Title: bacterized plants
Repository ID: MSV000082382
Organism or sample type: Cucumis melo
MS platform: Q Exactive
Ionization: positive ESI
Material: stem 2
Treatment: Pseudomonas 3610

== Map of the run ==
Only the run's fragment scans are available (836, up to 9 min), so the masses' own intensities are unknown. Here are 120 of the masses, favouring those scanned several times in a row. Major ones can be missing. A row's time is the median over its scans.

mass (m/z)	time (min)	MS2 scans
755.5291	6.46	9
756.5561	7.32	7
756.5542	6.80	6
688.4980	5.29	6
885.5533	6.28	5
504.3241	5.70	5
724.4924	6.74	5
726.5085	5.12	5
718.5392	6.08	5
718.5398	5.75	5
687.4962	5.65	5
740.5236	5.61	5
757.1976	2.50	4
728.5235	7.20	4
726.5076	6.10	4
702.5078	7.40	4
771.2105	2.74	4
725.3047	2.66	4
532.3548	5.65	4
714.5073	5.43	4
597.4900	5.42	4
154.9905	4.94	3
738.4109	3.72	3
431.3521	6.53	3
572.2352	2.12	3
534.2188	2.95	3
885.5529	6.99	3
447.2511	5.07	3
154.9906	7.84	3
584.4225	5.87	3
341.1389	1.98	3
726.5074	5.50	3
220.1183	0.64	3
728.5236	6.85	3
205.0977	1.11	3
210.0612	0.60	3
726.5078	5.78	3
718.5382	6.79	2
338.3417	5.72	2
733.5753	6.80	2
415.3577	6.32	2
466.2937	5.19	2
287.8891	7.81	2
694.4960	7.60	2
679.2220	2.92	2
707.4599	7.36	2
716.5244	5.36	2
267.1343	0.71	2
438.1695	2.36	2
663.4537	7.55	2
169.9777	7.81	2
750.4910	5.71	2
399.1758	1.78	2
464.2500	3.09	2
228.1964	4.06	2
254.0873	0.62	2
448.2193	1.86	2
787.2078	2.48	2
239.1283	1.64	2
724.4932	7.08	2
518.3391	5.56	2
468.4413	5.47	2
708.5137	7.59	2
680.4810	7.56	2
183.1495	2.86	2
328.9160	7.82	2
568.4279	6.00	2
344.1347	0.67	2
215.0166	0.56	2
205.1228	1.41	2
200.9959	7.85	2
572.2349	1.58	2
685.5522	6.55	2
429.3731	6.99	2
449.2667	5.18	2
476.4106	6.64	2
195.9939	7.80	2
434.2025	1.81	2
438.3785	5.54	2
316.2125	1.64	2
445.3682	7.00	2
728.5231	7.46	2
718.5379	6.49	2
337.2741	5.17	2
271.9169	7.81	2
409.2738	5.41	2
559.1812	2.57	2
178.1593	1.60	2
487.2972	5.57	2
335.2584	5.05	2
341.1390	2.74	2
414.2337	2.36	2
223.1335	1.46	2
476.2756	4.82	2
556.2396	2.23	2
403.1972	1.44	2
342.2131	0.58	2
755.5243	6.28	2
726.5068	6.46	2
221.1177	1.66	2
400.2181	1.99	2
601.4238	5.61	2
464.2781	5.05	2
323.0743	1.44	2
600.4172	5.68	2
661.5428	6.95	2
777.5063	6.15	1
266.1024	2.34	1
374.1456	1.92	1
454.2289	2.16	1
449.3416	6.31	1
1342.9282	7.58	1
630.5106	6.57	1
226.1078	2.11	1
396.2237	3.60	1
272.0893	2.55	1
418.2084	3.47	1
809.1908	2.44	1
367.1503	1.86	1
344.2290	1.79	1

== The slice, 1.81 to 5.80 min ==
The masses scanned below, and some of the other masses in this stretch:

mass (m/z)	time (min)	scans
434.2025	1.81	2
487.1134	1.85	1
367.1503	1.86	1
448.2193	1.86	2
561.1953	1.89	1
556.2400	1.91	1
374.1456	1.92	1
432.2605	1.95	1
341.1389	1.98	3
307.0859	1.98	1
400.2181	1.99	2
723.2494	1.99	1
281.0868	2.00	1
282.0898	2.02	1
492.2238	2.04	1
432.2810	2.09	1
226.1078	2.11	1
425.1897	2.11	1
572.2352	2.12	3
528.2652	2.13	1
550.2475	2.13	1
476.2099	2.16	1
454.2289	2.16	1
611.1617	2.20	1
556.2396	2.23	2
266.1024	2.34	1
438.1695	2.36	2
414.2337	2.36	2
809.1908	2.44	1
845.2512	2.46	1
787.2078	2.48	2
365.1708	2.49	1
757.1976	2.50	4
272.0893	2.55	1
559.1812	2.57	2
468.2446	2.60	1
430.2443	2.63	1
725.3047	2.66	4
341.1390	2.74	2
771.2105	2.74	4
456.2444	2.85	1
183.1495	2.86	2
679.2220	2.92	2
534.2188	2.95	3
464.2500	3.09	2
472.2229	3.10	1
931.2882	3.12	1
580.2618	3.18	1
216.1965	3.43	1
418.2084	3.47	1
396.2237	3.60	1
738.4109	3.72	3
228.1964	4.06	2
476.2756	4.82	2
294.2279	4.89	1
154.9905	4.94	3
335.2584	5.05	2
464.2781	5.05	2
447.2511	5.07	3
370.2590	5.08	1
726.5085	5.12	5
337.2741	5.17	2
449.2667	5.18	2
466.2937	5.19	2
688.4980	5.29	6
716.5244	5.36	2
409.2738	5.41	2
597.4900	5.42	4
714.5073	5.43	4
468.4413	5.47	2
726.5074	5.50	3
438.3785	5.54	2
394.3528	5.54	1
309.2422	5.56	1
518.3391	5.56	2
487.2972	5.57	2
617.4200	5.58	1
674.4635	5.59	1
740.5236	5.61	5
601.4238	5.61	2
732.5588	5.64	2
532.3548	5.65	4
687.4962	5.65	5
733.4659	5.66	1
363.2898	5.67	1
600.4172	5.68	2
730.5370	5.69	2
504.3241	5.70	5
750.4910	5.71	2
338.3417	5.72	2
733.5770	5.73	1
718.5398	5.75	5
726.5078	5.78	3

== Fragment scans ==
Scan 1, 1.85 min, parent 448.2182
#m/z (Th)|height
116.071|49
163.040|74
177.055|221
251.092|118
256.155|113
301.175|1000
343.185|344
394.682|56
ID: Best ion formula, uncertain: C20H34NO10+. A better scan would help confirm this.

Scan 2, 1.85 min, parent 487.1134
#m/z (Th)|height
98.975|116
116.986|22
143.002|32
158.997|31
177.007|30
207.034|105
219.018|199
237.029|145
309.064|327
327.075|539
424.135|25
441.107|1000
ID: Reads as metal adduct ion.

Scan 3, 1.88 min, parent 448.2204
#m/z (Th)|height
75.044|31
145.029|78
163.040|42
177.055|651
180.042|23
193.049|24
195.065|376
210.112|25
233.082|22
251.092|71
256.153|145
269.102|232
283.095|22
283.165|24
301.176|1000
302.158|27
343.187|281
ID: Best ion formula, uncertain: C20H34NO10+. A better scan would help confirm this.

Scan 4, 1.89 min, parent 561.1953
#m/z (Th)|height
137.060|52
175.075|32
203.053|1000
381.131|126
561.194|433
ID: [M+Na]+ of C26H34O12; probably Tanegoside (Not validated), COc1cc(C2OCC(C(OC3OC(CO)C(O)C(O)C3O)c3ccc(O)c(OC)c3)C2CO)ccc1O or a near isomer. Class: Lignan glycosides.
Assigned peaks:
  137.060 C8H9O2+
  203.053 C6H12NaO6+
  381.131 C20H22NaO6+
  561.194 C26H34NaO12+ precursor
Ranked candidates for C26H34O12 [M+Na]+:
  Tanegoside (Not validated), COc1cc(C2OCC(C(OC3OC(CO)C(O)C(O)C3O)c3ccc(O)c(OC)c3)C2CO)ccc1O: 18%
  not listed: 82%

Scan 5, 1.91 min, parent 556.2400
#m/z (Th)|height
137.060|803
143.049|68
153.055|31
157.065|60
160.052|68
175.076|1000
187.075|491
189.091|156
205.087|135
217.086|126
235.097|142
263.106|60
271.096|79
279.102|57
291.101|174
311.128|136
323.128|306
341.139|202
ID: Comes out with scan 4, and together they fit one molecule, C26H34O12, as [M+Na]+ there and [M+NH4]+ here. From this scan alone: C26H34O12, [M+NH4]+, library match (level 2). SMILES COc1cc(C(O)C2COC(c3ccc(OC4OC(CO)C(O)C(O)C4O)c(OC)c3)C2CO)ccc1O A positional isomer or stereoisomer could give the same spectrum. Compound class: Lignan glycosides.
Assigned peaks:
  137.060 C8H9O2+
  153.055 C8H9O3+
  157.065 C11H9O+
  175.076 C11H11O2+
  187.075 C12H11O2+
  189.091 C12H13O2+
  205.087 C12H13O3+
  217.086 C13H13O3+
  271.096 C16H15O4+
  279.102 C18H15O3+
  291.101 C19H15O3+

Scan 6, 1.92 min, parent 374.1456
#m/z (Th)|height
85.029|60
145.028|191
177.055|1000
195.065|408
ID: Tentatively COc1cc(C=CC(=O)O)ccc1OC1OC(CO)C(O)C(O)C1O or a related isomer (C16H20O9, [M+NH4]+). Class: Organooxygen compounds.
Assigned peaks:
  85.029 C4H5O2+
  145.028 C9H5O2+
  177.055 C10H9O3+
  195.065 C10H11O4+

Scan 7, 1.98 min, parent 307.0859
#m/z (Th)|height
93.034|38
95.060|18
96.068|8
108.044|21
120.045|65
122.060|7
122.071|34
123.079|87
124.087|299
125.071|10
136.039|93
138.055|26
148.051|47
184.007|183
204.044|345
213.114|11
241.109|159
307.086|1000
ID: Likely Cc1cc(C)nc(NS(=O)(=O)c2ccc(NC=O)cc2)n1 (C13H14N4O3S, [M+H]+). Class: Benzene and substituted derivatives.
Assigned peaks:
  93.034 C6H5O+
  95.060 C5H7N2+
  108.044 C6H6NO+
  120.045 C7H6NO+ (piece *c1ccc(NC=O)cc1)
  122.071 C6H8N3+ (piece *Nc1nc(C)cc(C)n1)
  123.079 C6H9N3+•
  124.087 C6H10N3+ (piece *Nc1nc(C)cc(C)n1)
  136.039 C7H6NO2+
  138.055 C7H8NO2+
  148.051 C7H6N3O+
  184.007 C7H6NO3S+ (piece *S(=O)(=O)c1ccc(NC=O)cc1)
  204.044 C6H10N3O3S+
  241.109 C13H13N4O+ loss of H2O2S
  307.086 C13H15N4O3S+ precursor
Ranked candidates for C13H14N4O3S [M+H]+:
  Cc1cc(C)nc(NS(=O)(=O)c2ccc(NC=O)cc2)n1: 73%
  not listed: 27%

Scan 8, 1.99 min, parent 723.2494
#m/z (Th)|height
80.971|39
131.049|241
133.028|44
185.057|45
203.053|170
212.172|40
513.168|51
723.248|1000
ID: Likely formula C32H44O17 ([M+Na]+, ion C32H44NaO17+).
Assigned peaks:
  131.049 C9H7O+
  133.028 C8H5O2+
  185.057 C10H10NaO2+
  203.053 C6H12NaO6+
  723.248 C32H44NaO17+ precursor
Ranked candidates for C32H44O17 [M+Na]+:
  COc1cc(C=CCOC2OC(CO)C(O)C(O)C2O)ccc1OC(CO)C(O)c1ccc(OC2OC(CO)C(O)C(O)C2O)c(OC)c1: 7%
  COc1cc(C(OC2OC(CO)C(O)C(O)C2O)C(COC2OC(CO)C(O)C(O)C2O)Oc2ccc(C=CCO)cc2OC)ccc1O (in silico): 7%
  COc1cc(C(OC2OC(CO)C(O)C(O)C2O)C(CO)Oc2ccc(C=CCOC3OC(CO)C(O)C(O)C3O)cc2OC)ccc1O (in silico): 4%
  not listed: 82%

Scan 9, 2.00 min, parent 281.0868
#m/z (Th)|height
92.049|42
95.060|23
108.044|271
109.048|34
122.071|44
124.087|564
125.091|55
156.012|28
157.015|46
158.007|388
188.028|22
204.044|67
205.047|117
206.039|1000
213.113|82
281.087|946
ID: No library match. No confident formula. By mass alone: 124.087 C6H10N3+, 108.044 C6H6NO+.

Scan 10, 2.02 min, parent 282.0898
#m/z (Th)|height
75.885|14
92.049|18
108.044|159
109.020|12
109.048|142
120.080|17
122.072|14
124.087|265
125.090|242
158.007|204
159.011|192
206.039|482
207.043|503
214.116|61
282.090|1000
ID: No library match. No confident formula. By mass alone: 124.087 C6H10N3+, 108.044 C6H6NO+.

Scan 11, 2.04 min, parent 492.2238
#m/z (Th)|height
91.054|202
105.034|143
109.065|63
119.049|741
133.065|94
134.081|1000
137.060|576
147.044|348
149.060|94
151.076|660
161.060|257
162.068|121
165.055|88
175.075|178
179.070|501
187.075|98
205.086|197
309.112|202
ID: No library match. Ranked ion formulas (unconfirmed): C25H34NO9+ 0.85. The first would be C25H30O9 as [M+NH4]+. If C25H34NO9+: assigned ions: 205.086 C12H13O3+, 187.075 C12H11O2+, 179.070 C10H11O3+, 175.075 C11H11O2+, 165.055 C9H9O3+, 161.060 C10H9O2+, 151.076 C9H11O2+, 149.060 C9H9O2+, 147.044 C9H7O2+, 137.060 C8H9O2+, 133.065 C9H9O+, 119.049 C8H7O+, 109.065 C7H9O+, 105.034 C7H5O+, 91.054 C7H7+.

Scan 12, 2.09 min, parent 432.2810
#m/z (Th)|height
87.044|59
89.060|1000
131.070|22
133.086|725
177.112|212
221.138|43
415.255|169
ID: Likely Nonaethylene glycol, OCCOCCOCCOCCOCCOCCOCCOCCOCCO (C18H38O10, [M+NH4]+). Class: Organooxygen compounds.
Assigned peaks:
  87.044 C4H7O2+
  89.060 C4H9O2+ (piece *CCOCCO)
  133.086 C6H13O3+ (piece *CCOCCOCCO)
  177.112 C8H17O4+ (piece *CCOCCOCCOCCO)
  221.138 C10H21O5+ (piece *CCOCCOCCOCCOCCO)
  415.255 C18H39O10+ loss of NH3
Ranked candidates for C18H38O10 [M+NH4]+:
  Nonaethylene glycol, OCCOCCOCCOCCOCCOCCOCCOCCOCCO: 88%
  not listed: 12%

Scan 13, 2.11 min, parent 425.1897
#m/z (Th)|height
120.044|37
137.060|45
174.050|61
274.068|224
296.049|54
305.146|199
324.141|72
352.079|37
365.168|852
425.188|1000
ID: Likely formula C18H30N2O8 ([M+Na]+, ion C18H30N2NaO8+). Class: Carboxylic acids and derivatives.
Assigned peaks:
  120.044 C7H6NO+
  137.060 C8H9O2+
  274.068 C11H14O8+•
  305.146 C14H22N2NaO4+
  324.141 C14H23NNaO6+
  365.168 C16H26N2NaO6+ loss of C2H4O2
  425.188 C18H30N2NaO8+ precursor

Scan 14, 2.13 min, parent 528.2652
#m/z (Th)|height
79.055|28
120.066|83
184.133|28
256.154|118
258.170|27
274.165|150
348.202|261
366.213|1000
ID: Likely formula C22H41NO13 ([M+H]+, ion C22H42NO13+).
Assigned peaks:
  120.066 C4H10NO3+
  256.154 C13H22NO4+
  274.165 C13H24NO5+
  348.202 C16H30NO7+
  366.213 C16H32NO8+

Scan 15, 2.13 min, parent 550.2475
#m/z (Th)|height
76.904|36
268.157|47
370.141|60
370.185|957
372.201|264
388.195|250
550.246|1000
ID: Comes out with scan 14, and together they fit one molecule, C22H41NO13, as [M+H]+ there and [M+Na]+ here. So this ion is probably C22H41NNaO13+.
Assigned peaks:
  370.185 C16H29NNaO7+
  388.195 C16H31NNaO8+
  550.246 C22H41NNaO13+ precursor

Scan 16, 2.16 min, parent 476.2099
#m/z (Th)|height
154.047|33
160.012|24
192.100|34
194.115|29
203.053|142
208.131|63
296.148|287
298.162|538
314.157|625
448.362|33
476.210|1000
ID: Likely formula C19H35NO11 ([M+Na]+, ion C19H35NNaO11+).
Assigned peaks:
  154.047 C5H9NNaO3+
  192.100 C9H15NNaO2+
  194.115 C9H17NNaO2+
  203.053 C6H12NaO6+
  208.131 C10H19NNaO2+
  296.148 C13H23NNaO5+
  298.162 C13H25NNaO5+
  314.157 C13H25NNaO6+
  476.210 C19H35NNaO11+ precursor

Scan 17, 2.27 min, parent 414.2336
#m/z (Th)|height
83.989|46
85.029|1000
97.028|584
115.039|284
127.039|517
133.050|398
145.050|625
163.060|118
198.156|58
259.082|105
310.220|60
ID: Tentatively hexyl 6-O-pentopyranosylhexopyranoside, CCCCCCOC1OC(COC2OCC(O)C(O)C2O)C(O)C(O)C1O or a related isomer (C17H32O10, [M+NH4]+). Class: Fatty Acyls.
Assigned peaks:
  85.029 C4H5O2+
  97.028 C5H5O2+
  115.039 C5H7O3+
  127.039 C6H7O3+
  133.050 C5H9O4+
  145.050 C6H9O4+
  163.060 C6H11O5+
Ranked candidates for C17H32O10 [M+NH4]+:
  hexyl 6-O-pentopyranosylhexopyranoside, CCCCCCOC1OC(COC2OCC(O)C(O)C2O)C(O)C(O)C1O: 42%
  1-Hexanol arabinosylglucoside, CCCCCCOC1OC(COC2OC(CO)C(O)C2O)C(O)C(O)C1O: 9%
  not listed: 49%

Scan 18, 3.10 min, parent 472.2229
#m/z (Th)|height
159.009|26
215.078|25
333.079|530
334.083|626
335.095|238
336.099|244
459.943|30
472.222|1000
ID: Best ion formula, uncertain: C21H36NaO10+. The selected precursor is its M+1 isotope peak.

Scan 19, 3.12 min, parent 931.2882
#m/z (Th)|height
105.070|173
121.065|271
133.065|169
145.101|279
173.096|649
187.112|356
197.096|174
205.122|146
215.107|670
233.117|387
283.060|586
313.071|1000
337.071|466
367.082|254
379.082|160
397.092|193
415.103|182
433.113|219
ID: Best ion formula, uncertain: C42H52NaO22+. This ion alone may not settle the call.
Assigned peaks:
  105.070 C8H9+
  121.065 C8H9O+
  133.065 C9H9O+
  145.101 C11H13+
  173.096 C12H13O+
  187.112 C13H15O+
  197.096 C14H13O+
  205.122 C13H17O2+
  215.107 C14H15O2+
  233.117 C14H17O3+
  283.060 C16H11O5+
  313.071 C17H13O6+
  337.071 C19H13O6+
  367.082 C20H15O7+
  379.082 C21H15O7+
  397.092 C21H17O8+
  415.103 C21H19O9+
  433.113 C21H21O10+

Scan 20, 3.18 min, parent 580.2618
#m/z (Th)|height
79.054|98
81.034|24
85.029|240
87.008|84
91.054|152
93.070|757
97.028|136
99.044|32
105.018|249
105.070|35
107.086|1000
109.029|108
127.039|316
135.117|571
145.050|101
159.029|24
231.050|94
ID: Likely formula C25H38O14 ([M+NH4]+, ion C25H42NO14+). Class: Prenol lipids.
Assigned peaks:
  79.054 C6H7+
  85.029 C4H5O2+
  87.008 C3H3O3+
  91.054 C7H7+
  93.070 C7H9+
  97.028 C5H5O2+
  105.018 C3H5O4+
  107.086 C8H11+
  109.029 C6H5O2+
  127.039 C6H7O3+
  135.117 C10H15+
  145.050 C6H9O4+
  231.050 C9H11O7+

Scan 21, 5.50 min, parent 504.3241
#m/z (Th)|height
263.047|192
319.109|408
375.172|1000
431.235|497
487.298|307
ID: [M+NH4]+ of C29H43O4P; best candidate, uncertain: CC(C)(C)c1cc2c(c(C(C)(C)C)c1)OP(=O)(O)Oc1c(cc(C(C)(C)C)cc1C(C)(C)C)C2.
Assigned peaks:
  263.047 C13H12O4P+
  319.109 C17H20O4P+
  375.172 C21H28O4P+
  431.235 C25H36O4P+ loss of C4H11N
  487.298 C29H44O4P+ loss of NH3
Ranked candidates for C29H43O4P [M+NH4]+:
  CC(C)(C)c1cc2c(c(C(C)(C)C)c1)OP(=O)(O)Oc1c(cc(C(C)(C)C)cc1C(C)(C)C)C2: 63%
  not listed: 37%

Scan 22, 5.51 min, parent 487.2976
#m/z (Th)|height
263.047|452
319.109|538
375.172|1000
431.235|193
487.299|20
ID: [M+H]+ of C29H43O4P; best candidate, uncertain: CC(C)(C)c1cc2c(c(C(C)(C)C)c1)OP(=O)(O)Oc1c(cc(C(C)(C)C)cc1C(C)(C)C)C2. Class: Organic phosphoric acids and derivatives.
Assigned peaks:
  263.047 C13H12O4P+
  319.109 C17H20O4P+
  375.172 C21H28O4P+
  431.235 C25H36O4P+ loss of C4H8
  487.299 C29H44O4P+ precursor
Ranked candidates for C29H43O4P [M+H]+:
  CC(C)(C)c1cc2c(c(C(C)(C)C)c1)OP(=O)(O)Oc1c(cc(C(C)(C)C)cc1C(C)(C)C)C2: 54%
  CC(C)(C)c1ccc2c(C(C)(C)C)c1Cc1c(C(C)(C)C)ccc(c1C(C)(C)C)OP(=O)(O)O2: 4%
  COP1(=O)Oc2c(cc(C(C)(C)C)cc2C(C)(C)C)-c2cc(C(C)(C)C)cc(C(C)(C)C)c2O1: 4%
  CC(C)(C)c1cc2c(c(C(C)(C)C)c1)Cc1c(cc(C(C)(C)C)cc1C(C)(C)C)OP(=O)(O)O2: 4%
  not listed: 34%

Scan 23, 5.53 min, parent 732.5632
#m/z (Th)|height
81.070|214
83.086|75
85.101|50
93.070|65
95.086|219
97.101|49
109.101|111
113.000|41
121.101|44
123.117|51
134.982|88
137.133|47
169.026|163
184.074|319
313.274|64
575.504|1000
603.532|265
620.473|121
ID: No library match. No confident formula. By mass alone: 123.117 C9H15+, 109.101 C8H13+, 95.086 C7H11+, 93.070 C7H9+, 83.086 C6H11+, 81.070 C6H9+.

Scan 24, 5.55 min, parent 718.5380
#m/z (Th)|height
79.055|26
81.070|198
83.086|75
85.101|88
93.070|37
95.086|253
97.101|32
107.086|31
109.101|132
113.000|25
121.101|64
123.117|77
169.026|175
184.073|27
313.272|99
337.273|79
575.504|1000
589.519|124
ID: Tentatively 1-palmitoyl-2-linoleoyl-glycero-3-phosphoethanol, CCCCCC=CCC=CCCCCCCCC(=O)OC(COC(=O)CCCCCCCCCCCCCCC)COP(=O)(O)OCC or a related isomer (C39H73O8P, [M+NH4]+). Class: Glycerophospholipids.
Assigned peaks:
  81.070 C6H9+
  83.086 C6H11+
  85.101 C6H13+
  95.086 C7H11+
  109.101 C8H13+
  121.101 C9H13+
  123.117 C9H15+
  169.026 C4H10O5P+
  337.273 C21H37O3+
  575.504 C37H67O4+
  589.519 C38H69O4+

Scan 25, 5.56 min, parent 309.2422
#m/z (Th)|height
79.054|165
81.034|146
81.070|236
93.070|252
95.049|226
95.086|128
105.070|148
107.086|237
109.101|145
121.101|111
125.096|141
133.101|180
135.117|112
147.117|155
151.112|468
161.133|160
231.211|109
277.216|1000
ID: Likely the lipid FA 18:3;O methyl ester (C19H32O3, [M+H]+).
Assigned peaks:
  79.054 C6H7+
  81.034 C5H5O+
  81.070 C6H9+
  93.070 C7H9+
  95.049 C6H7O+
  95.086 C7H11+
  105.070 C8H9+
  107.086 C8H11+
  109.101 C8H13+
  121.101 C9H13+
  125.096 C8H13O+
  133.101 C10H13+
  135.117 C10H15+
  147.117 C11H15+
  151.112 C10H15O+
  161.133 C12H17+
  231.211 C17H27+ loss of C2H6O3
  277.216 C18H29O2+ loss of CH4O

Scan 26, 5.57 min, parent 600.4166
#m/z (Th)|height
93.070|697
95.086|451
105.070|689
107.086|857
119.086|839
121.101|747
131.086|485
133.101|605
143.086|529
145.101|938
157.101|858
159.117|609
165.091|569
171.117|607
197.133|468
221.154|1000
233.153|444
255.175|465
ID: Best ion formula, uncertain: C40H55O4+. The selected precursor is its M+1 isotope peak.

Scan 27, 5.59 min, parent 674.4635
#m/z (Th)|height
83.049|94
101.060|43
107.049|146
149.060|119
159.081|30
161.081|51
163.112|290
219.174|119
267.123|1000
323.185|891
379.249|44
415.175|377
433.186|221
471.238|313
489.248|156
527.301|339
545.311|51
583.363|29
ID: Likely CC(C)(C)c1cc(CCC(=O)OCC(CO)(CO)COC(=O)CCc2cc(C(C)(C)C)c(O)c(C(C)(C)C)c2)cc(C(C)(C)C)c1O (C39H60O8, [M+NH4]+). Class: Benzene and substituted derivatives.
Assigned peaks:
  83.049 C5H7O+
  101.060 C5H9O2+
  107.049 C7H7O+ hydroxybenzyl
  149.060 C9H9O2+
  161.081 C7H13O4+
  163.112 C11H15O+
  219.174 C15H23O+ (piece *Cc1cc(C(C)(C)C)c(O)c(C(C)(C)C)c1)
  267.123 C14H19O5+
  323.185 C18H27O5+
  379.249 C22H35O5+
  433.186 C23H29O8+
  489.248 C27H37O8+
  545.311 C31H45O8+
Ranked candidates for C39H60O8 [M+NH4]+:
  CC(C)(C)c1cc(CCC(=O)OCC(CO)(CO)COC(=O)CCc2cc(C(C)(C)C)c(O)c(C(C)(C)C)c2)cc(C(C)(C)C)c1O: 77%
  not listed: 23%

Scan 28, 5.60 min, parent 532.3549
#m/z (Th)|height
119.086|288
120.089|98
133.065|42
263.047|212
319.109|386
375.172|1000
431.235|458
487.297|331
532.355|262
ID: Best ion formula, uncertain: C31H48NO6+. The selected precursor is its M+2 isotope peak.

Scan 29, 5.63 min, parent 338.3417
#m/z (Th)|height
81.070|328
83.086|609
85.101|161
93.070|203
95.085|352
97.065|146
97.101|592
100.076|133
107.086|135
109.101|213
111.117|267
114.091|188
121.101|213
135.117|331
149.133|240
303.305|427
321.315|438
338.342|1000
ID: Tentatively the lipid FA 22:1 amide (C22H43NO, [M+H]+).
Assigned peaks:
  81.070 C6H9+
  83.086 C6H11+
  85.101 C6H13+
  93.070 C7H9+
  95.085 C7H11+
  97.065 C6H9O+
  97.101 C7H13+
  100.076 C5H10NO+
  107.086 C8H11+
  109.101 C8H13+
  111.117 C8H15+
  114.091 C6H12NO+
  121.101 C9H13+
  135.117 C10H15+
  149.133 C11H17+
  303.305 C22H39+ loss of H2O + NH3
  321.315 C22H41O+ loss of NH3
  338.342 C22H44NO+ precursor

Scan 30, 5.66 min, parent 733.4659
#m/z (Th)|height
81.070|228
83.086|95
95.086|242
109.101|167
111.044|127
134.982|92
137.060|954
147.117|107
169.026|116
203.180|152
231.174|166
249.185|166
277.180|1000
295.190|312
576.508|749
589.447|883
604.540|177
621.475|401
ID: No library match. No confident formula. By mass alone: 147.117 C11H15+, 111.044 C6H7O2+, 109.101 C8H13+, 95.086 C7H11+, 83.086 C6H11+, 81.070 C6H9+.

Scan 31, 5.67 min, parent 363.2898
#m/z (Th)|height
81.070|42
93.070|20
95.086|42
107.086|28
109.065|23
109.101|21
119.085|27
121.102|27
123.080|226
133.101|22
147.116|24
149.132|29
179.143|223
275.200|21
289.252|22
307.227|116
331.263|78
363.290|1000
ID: Tentatively methyl 11-(3,4-dimethyl-5-pentylfuran-2-yl)undec-10-enoate, CCCCCc1oc(C=CCCCCCCCCC(=O)OC)c(C)c1C or a related isomer (C23H38O3, [M+H]+). Class: Fatty Acyls.
Assigned peaks:
  81.070 C6H9+
  93.070 C7H9+
  95.086 C7H11+
  107.086 C8H11+
  109.065 C7H9O+
  109.101 C8H13+
  119.085 C9H11+
  121.102 C9H13+
  123.080 C8H11O+
  133.101 C10H13+
  147.116 C11H15+
  149.132 C11H17+
  179.143 C12H19O+
  275.200 C18H27O2+ loss of C5H12O
  289.252 C20H33O+ loss of C3H6O2
  307.227 C19H31O3+ loss of C4H8
  331.263 C22H35O2+ loss of CH4O
  363.290 C23H39O3+ precursor

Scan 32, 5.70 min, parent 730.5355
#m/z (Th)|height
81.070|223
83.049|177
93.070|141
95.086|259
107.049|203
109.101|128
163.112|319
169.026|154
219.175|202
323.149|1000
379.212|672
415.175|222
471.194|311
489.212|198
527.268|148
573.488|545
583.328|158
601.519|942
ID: Best ion formula, uncertain: C40H77NO8P+. A better scan would help confirm this.
Assigned peaks:
  81.070 C6H9+
  83.049 C5H7O+
  93.070 C7H9+
  95.086 C7H11+
  107.049 C7H7O+
  109.101 C8H13+
  163.112 C11H15O+
  169.026 C4H10O5P+
  219.175 C15H23O+
  573.488 C37H65O4+
  601.519 C39H69O4+

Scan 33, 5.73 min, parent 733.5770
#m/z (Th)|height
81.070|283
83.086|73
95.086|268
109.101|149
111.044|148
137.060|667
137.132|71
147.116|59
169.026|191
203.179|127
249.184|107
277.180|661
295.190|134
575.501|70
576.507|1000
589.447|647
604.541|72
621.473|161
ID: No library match. No confident formula. By mass alone: 147.116 C11H15+, 137.132 C10H17+, 111.044 C6H7O2+, 109.101 C8H13+, 95.086 C7H11+, 83.086 C6H11+, 81.070 C6H9+.

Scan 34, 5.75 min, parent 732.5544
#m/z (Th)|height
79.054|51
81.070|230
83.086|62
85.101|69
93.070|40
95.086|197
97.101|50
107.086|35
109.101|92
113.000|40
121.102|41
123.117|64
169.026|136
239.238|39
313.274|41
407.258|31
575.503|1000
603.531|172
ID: Likely formula C40H75O8P ([M+NH4]+, ion C40H79NO8P+). Class: Glycerophospholipids.
Assigned peaks:
  79.054 C6H7+
  81.070 C6H9+
  83.086 C6H11+
  85.101 C6H13+
  95.086 C7H11+
  97.101 C7H13+
  109.101 C8H13+
  113.000 CH6O4P+
  121.102 C9H13+
  123.117 C9H15+
  169.026 C4H10O5P+
  313.274 C19H37O3+
  575.503 C37H67O4+

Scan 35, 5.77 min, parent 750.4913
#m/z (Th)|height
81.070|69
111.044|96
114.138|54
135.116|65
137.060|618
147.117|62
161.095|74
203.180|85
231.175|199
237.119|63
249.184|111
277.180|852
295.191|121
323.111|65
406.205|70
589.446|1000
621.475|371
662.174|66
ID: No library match. No confident formula. By mass alone: 147.117 C11H15+, 135.116 C10H15+, 111.044 C6H7O2+, 81.070 C6H9+.

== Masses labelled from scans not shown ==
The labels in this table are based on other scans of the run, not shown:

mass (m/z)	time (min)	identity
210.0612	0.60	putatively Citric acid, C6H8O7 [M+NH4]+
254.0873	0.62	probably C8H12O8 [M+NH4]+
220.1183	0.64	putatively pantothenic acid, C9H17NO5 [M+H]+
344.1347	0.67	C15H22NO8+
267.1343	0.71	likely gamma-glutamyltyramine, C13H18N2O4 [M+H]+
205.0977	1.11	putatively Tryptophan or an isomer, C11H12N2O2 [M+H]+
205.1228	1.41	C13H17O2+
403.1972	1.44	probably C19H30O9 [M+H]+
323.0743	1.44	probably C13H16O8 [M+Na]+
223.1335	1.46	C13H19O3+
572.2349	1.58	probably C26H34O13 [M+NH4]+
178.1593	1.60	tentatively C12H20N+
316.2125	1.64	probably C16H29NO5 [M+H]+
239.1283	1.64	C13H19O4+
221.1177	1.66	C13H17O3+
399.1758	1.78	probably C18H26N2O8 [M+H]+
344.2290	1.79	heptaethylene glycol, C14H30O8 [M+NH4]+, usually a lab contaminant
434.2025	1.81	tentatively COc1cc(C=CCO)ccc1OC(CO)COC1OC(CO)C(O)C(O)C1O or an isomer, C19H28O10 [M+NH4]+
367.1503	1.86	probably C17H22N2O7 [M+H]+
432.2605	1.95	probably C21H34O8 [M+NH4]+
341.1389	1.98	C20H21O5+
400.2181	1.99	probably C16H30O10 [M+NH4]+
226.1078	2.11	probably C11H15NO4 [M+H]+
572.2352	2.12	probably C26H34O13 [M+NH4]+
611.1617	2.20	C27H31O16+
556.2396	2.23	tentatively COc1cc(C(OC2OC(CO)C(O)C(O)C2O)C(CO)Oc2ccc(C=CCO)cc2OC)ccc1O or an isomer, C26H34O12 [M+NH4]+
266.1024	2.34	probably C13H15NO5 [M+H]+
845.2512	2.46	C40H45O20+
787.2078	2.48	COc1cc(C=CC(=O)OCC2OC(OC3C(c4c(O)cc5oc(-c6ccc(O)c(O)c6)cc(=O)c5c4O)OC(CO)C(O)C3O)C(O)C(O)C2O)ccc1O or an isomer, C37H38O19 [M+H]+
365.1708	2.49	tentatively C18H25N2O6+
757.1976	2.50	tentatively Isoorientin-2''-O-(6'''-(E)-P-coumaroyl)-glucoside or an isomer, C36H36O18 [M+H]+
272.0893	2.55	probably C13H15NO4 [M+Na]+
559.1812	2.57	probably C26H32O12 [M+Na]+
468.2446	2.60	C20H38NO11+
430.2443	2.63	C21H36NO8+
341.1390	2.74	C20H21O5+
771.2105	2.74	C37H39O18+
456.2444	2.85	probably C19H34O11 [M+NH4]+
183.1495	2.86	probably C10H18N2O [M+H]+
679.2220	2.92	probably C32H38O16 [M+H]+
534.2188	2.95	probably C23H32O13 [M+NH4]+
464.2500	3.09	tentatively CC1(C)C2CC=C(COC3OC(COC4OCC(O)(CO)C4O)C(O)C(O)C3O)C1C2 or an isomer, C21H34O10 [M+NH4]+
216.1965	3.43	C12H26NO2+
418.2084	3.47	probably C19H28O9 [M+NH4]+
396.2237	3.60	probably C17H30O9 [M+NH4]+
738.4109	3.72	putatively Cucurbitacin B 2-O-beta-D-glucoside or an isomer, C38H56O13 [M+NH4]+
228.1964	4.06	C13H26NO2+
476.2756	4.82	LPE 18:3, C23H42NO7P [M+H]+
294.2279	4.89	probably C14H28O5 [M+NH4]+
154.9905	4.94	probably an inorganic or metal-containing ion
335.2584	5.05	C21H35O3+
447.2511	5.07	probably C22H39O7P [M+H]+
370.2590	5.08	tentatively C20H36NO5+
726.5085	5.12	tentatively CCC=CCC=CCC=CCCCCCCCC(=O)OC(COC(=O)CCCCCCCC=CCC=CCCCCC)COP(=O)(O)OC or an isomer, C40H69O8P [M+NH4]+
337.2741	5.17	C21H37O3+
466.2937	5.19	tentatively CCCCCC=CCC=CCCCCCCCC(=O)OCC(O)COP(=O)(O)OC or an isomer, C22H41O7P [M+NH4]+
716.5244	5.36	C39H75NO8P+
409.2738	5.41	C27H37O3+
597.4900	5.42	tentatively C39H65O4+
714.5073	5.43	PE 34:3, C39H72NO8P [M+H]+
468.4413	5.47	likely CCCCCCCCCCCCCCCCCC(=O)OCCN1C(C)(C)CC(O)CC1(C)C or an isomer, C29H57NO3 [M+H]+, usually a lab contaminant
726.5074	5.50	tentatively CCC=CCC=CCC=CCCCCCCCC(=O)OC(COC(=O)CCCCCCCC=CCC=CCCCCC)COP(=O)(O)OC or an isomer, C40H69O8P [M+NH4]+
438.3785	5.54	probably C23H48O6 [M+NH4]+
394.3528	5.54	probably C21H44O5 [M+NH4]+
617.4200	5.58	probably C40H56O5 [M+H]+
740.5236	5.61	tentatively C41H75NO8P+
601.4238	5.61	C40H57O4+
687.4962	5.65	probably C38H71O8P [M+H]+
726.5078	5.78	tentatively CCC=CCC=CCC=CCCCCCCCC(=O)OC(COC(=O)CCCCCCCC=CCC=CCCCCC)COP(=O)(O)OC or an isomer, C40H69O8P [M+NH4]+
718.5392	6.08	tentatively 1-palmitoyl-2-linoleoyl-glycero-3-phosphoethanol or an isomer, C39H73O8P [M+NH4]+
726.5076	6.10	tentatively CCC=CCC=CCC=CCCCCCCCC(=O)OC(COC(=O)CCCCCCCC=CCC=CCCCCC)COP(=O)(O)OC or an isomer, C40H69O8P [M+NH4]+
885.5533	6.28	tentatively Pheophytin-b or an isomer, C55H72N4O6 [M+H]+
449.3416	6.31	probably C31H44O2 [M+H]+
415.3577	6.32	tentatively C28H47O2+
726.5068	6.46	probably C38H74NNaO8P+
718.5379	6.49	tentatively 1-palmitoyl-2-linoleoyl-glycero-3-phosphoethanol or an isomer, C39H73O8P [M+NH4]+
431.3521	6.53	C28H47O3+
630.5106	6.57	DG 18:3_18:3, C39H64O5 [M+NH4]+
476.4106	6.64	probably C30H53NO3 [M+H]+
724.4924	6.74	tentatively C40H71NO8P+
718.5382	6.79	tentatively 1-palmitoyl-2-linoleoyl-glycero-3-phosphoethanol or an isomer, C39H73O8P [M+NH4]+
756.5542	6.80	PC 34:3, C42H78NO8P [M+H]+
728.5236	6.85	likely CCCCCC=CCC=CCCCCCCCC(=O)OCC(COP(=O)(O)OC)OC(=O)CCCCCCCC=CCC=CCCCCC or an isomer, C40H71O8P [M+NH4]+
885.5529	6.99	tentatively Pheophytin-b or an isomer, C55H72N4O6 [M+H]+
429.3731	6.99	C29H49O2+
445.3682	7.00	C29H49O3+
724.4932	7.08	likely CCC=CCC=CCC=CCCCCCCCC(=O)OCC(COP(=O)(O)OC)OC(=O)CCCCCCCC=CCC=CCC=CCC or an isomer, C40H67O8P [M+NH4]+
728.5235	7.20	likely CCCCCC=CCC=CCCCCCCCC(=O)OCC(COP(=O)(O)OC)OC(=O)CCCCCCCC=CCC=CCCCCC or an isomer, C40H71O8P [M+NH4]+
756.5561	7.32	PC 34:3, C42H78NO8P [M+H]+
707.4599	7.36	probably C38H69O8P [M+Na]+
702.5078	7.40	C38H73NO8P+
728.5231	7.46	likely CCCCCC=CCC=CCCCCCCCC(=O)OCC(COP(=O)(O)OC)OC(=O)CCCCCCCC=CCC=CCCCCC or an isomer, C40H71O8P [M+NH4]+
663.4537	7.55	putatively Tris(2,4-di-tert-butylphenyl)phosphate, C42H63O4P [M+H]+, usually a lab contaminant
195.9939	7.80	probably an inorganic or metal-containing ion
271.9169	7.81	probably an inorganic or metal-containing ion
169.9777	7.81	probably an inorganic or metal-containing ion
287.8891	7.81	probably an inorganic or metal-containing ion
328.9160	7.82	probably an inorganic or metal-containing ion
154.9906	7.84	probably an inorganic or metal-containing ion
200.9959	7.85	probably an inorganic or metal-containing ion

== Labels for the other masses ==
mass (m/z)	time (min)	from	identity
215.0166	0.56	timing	probably [M+Na]+ of the molecule that gives 210.0612 (putatively Citric acid)
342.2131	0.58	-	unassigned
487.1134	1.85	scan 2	probably a metal adduct ion
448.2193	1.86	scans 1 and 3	tentatively C20H34NO10+
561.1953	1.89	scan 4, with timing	likely Tanegoside (Not validated) or an isomer, C26H34O12 [M+Na]+, though it may just be [M+Na]+ of the molecule that gives 556.2400 (C26H34O12)
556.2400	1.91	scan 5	putatively COc1cc(C(O)C2COC(c3ccc(OC4OC(CO)C(O)C(O)C4O)c(OC)c3)C2CO)ccc1O or an isomer, C26H34O12 [M+NH4]+
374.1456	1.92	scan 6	tentatively COc1cc(C=CC(=O)O)ccc1OC1OC(CO)C(O)C(O)C1O or an isomer, C16H20O9 [M+NH4]+
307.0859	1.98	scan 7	likely Cc1cc(C)nc(NS(=O)(=O)c2ccc(NC=O)cc2)n1, C13H14N4O3S [M+H]+
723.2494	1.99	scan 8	probably C32H44O17 [M+Na]+
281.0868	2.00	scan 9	unassigned
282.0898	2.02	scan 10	unassigned
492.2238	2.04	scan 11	unassigned
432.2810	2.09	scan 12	likely Nonaethylene glycol, C18H38O10 [M+NH4]+, usually a lab contaminant
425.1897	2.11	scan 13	probably C18H30N2O8 [M+Na]+
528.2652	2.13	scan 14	probably C22H41NO13 [M+H]+
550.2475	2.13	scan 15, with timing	probably [M+Na]+ of the molecule that gives 528.2652 (C22H41NO13)
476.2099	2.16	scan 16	probably C19H35NO11 [M+Na]+
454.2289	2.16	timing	probably [M+H]+ of the molecule that gives 476.2099 (C19H35NO11)
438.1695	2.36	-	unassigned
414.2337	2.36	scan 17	tentatively hexyl 6-O-pentopyranosylhexopyranoside or an isomer, C17H32O10 [M+NH4]+
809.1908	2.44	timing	probably [M+Na]+ of the molecule that gives 787.2078 (C37H38O19)
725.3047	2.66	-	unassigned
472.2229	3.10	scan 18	perhaps an isotope peak of C21H36NaO10+
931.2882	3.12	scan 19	tentatively C42H52NaO22+
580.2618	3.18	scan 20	probably C25H38O14 [M+NH4]+
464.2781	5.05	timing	probably [M+NH4]+ of the molecule that gives 447.2511 (C22H39O7P)
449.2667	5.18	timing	probably [M+H]+ of the molecule that gives 466.2937 (tentatively CCCCCC=CCC=CCCCCCCCC(=O)OCC(O)COP(=O)(O)OC or an isomer)
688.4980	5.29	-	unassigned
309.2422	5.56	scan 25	likely FA 18:3;O methyl ester, C19H32O3 [M+H]+
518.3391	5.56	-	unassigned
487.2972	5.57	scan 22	tentatively CC(C)(C)c1cc2c(c(C(C)(C)C)c1)OP(=O)(O)Oc1c(cc(C(C)(C)C)cc1C(C)(C)C)C2, C29H43O4P [M+H]+, usually a lab contaminant
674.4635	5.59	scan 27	likely CC(C)(C)c1cc(CCC(=O)OCC(CO)(CO)COC(=O)CCc2cc(C(C)(C)C)c(O)c(C(C)(C)C)c2)cc(C(C)(C)C)c1O, C39H60O8 [M+NH4]+, usually a lab contaminant
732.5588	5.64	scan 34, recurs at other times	probably C40H75O8P [M+NH4]+ (perhaps background, or a peak's tail)
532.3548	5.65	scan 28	perhaps an isotope peak of C31H48NO6+
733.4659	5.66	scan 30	unassigned
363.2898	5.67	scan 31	tentatively methyl 11-(3,4-dimethyl-5-pentylfuran-2-yl)undec-10-enoate or an isomer, C23H38O3 [M+H]+
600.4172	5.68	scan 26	perhaps an isotope peak of C40H55O4+
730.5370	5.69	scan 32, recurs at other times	tentatively C40H77NO8P+ (perhaps background, or a peak's tail)
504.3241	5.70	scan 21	tentatively CC(C)(C)c1cc2c(c(C(C)(C)C)c1)OP(=O)(O)Oc1c(cc(C(C)(C)C)cc1C(C)(C)C)C2, C29H43O4P [M+NH4]+, usually a lab contaminant
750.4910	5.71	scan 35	unassigned
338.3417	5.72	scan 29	tentatively FA 22:1 amide, C22H43NO [M+H]+, usually a lab contaminant
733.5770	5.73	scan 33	unassigned
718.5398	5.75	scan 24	tentatively 1-palmitoyl-2-linoleoyl-glycero-3-phosphoethanol or an isomer, C39H73O8P [M+NH4]+
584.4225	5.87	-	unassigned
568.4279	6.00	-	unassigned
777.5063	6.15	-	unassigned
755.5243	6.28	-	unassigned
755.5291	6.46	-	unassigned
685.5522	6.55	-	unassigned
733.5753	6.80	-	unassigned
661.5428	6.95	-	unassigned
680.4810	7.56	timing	probably [M+NH4]+ of the molecule that gives 663.4537 (putatively Tris(2,4-di-tert-butylphenyl)phosphate), usually a lab contaminant
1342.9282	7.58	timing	probably [2M+NH4]+ of the molecule that gives 663.4537 (putatively Tris(2,4-di-tert-butylphenyl)phosphate), usually a lab contaminant
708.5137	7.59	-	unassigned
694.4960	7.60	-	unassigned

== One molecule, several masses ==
- At 0.60 min, 2 masses probably come from one molecule, putatively Citric acid (C6H8O7): 210.0612 [M+NH4]+ and 215.0166 [M+Na]+.
- At 2.13 min, 2 masses probably come from one molecule, C22H41NO13: 528.2652 [M+H]+ and 550.2475 [M+Na]+.
- At 2.16 min, 2 masses probably come from one molecule, C19H35NO11: 476.2099 [M+Na]+ and 454.2289 [M+H]+.
- At 2.48 min, 2 masses probably come from one molecule, COc1cc(C=CC(=O)OCC2OC(OC3C(c4c(O)cc5oc(-c6ccc(O)c(O)c6)cc(=O)c5c4O)OC(CO)C(O)C3O)C(O)C(O)C2O)ccc1O or an isomer (C37H38O19): 787.2078 [M+H]+ and 809.1908 [M+Na]+.
- At 5.07 min, 2 masses probably come from one molecule, C22H39O7P: 447.2511 [M+H]+ and 464.2781 [M+NH4]+.
- At 5.19 min, 2 masses probably come from one molecule, tentatively CCCCCC=CCC=CCCCCCCCC(=O)OCC(O)COP(=O)(O)OC or an isomer (C22H41O7P): 466.2937 [M+NH4]+ and 449.2667 [M+H]+.
- At 7.55 min, 3 masses probably come from one molecule, putatively Tris(2,4-di-tert-butylphenyl)phosphate (C42H63O4P), usually a lab contaminant: 663.4537 [M+H]+, 680.4810 [M+NH4]+ and 1342.9282 [2M+NH4]+.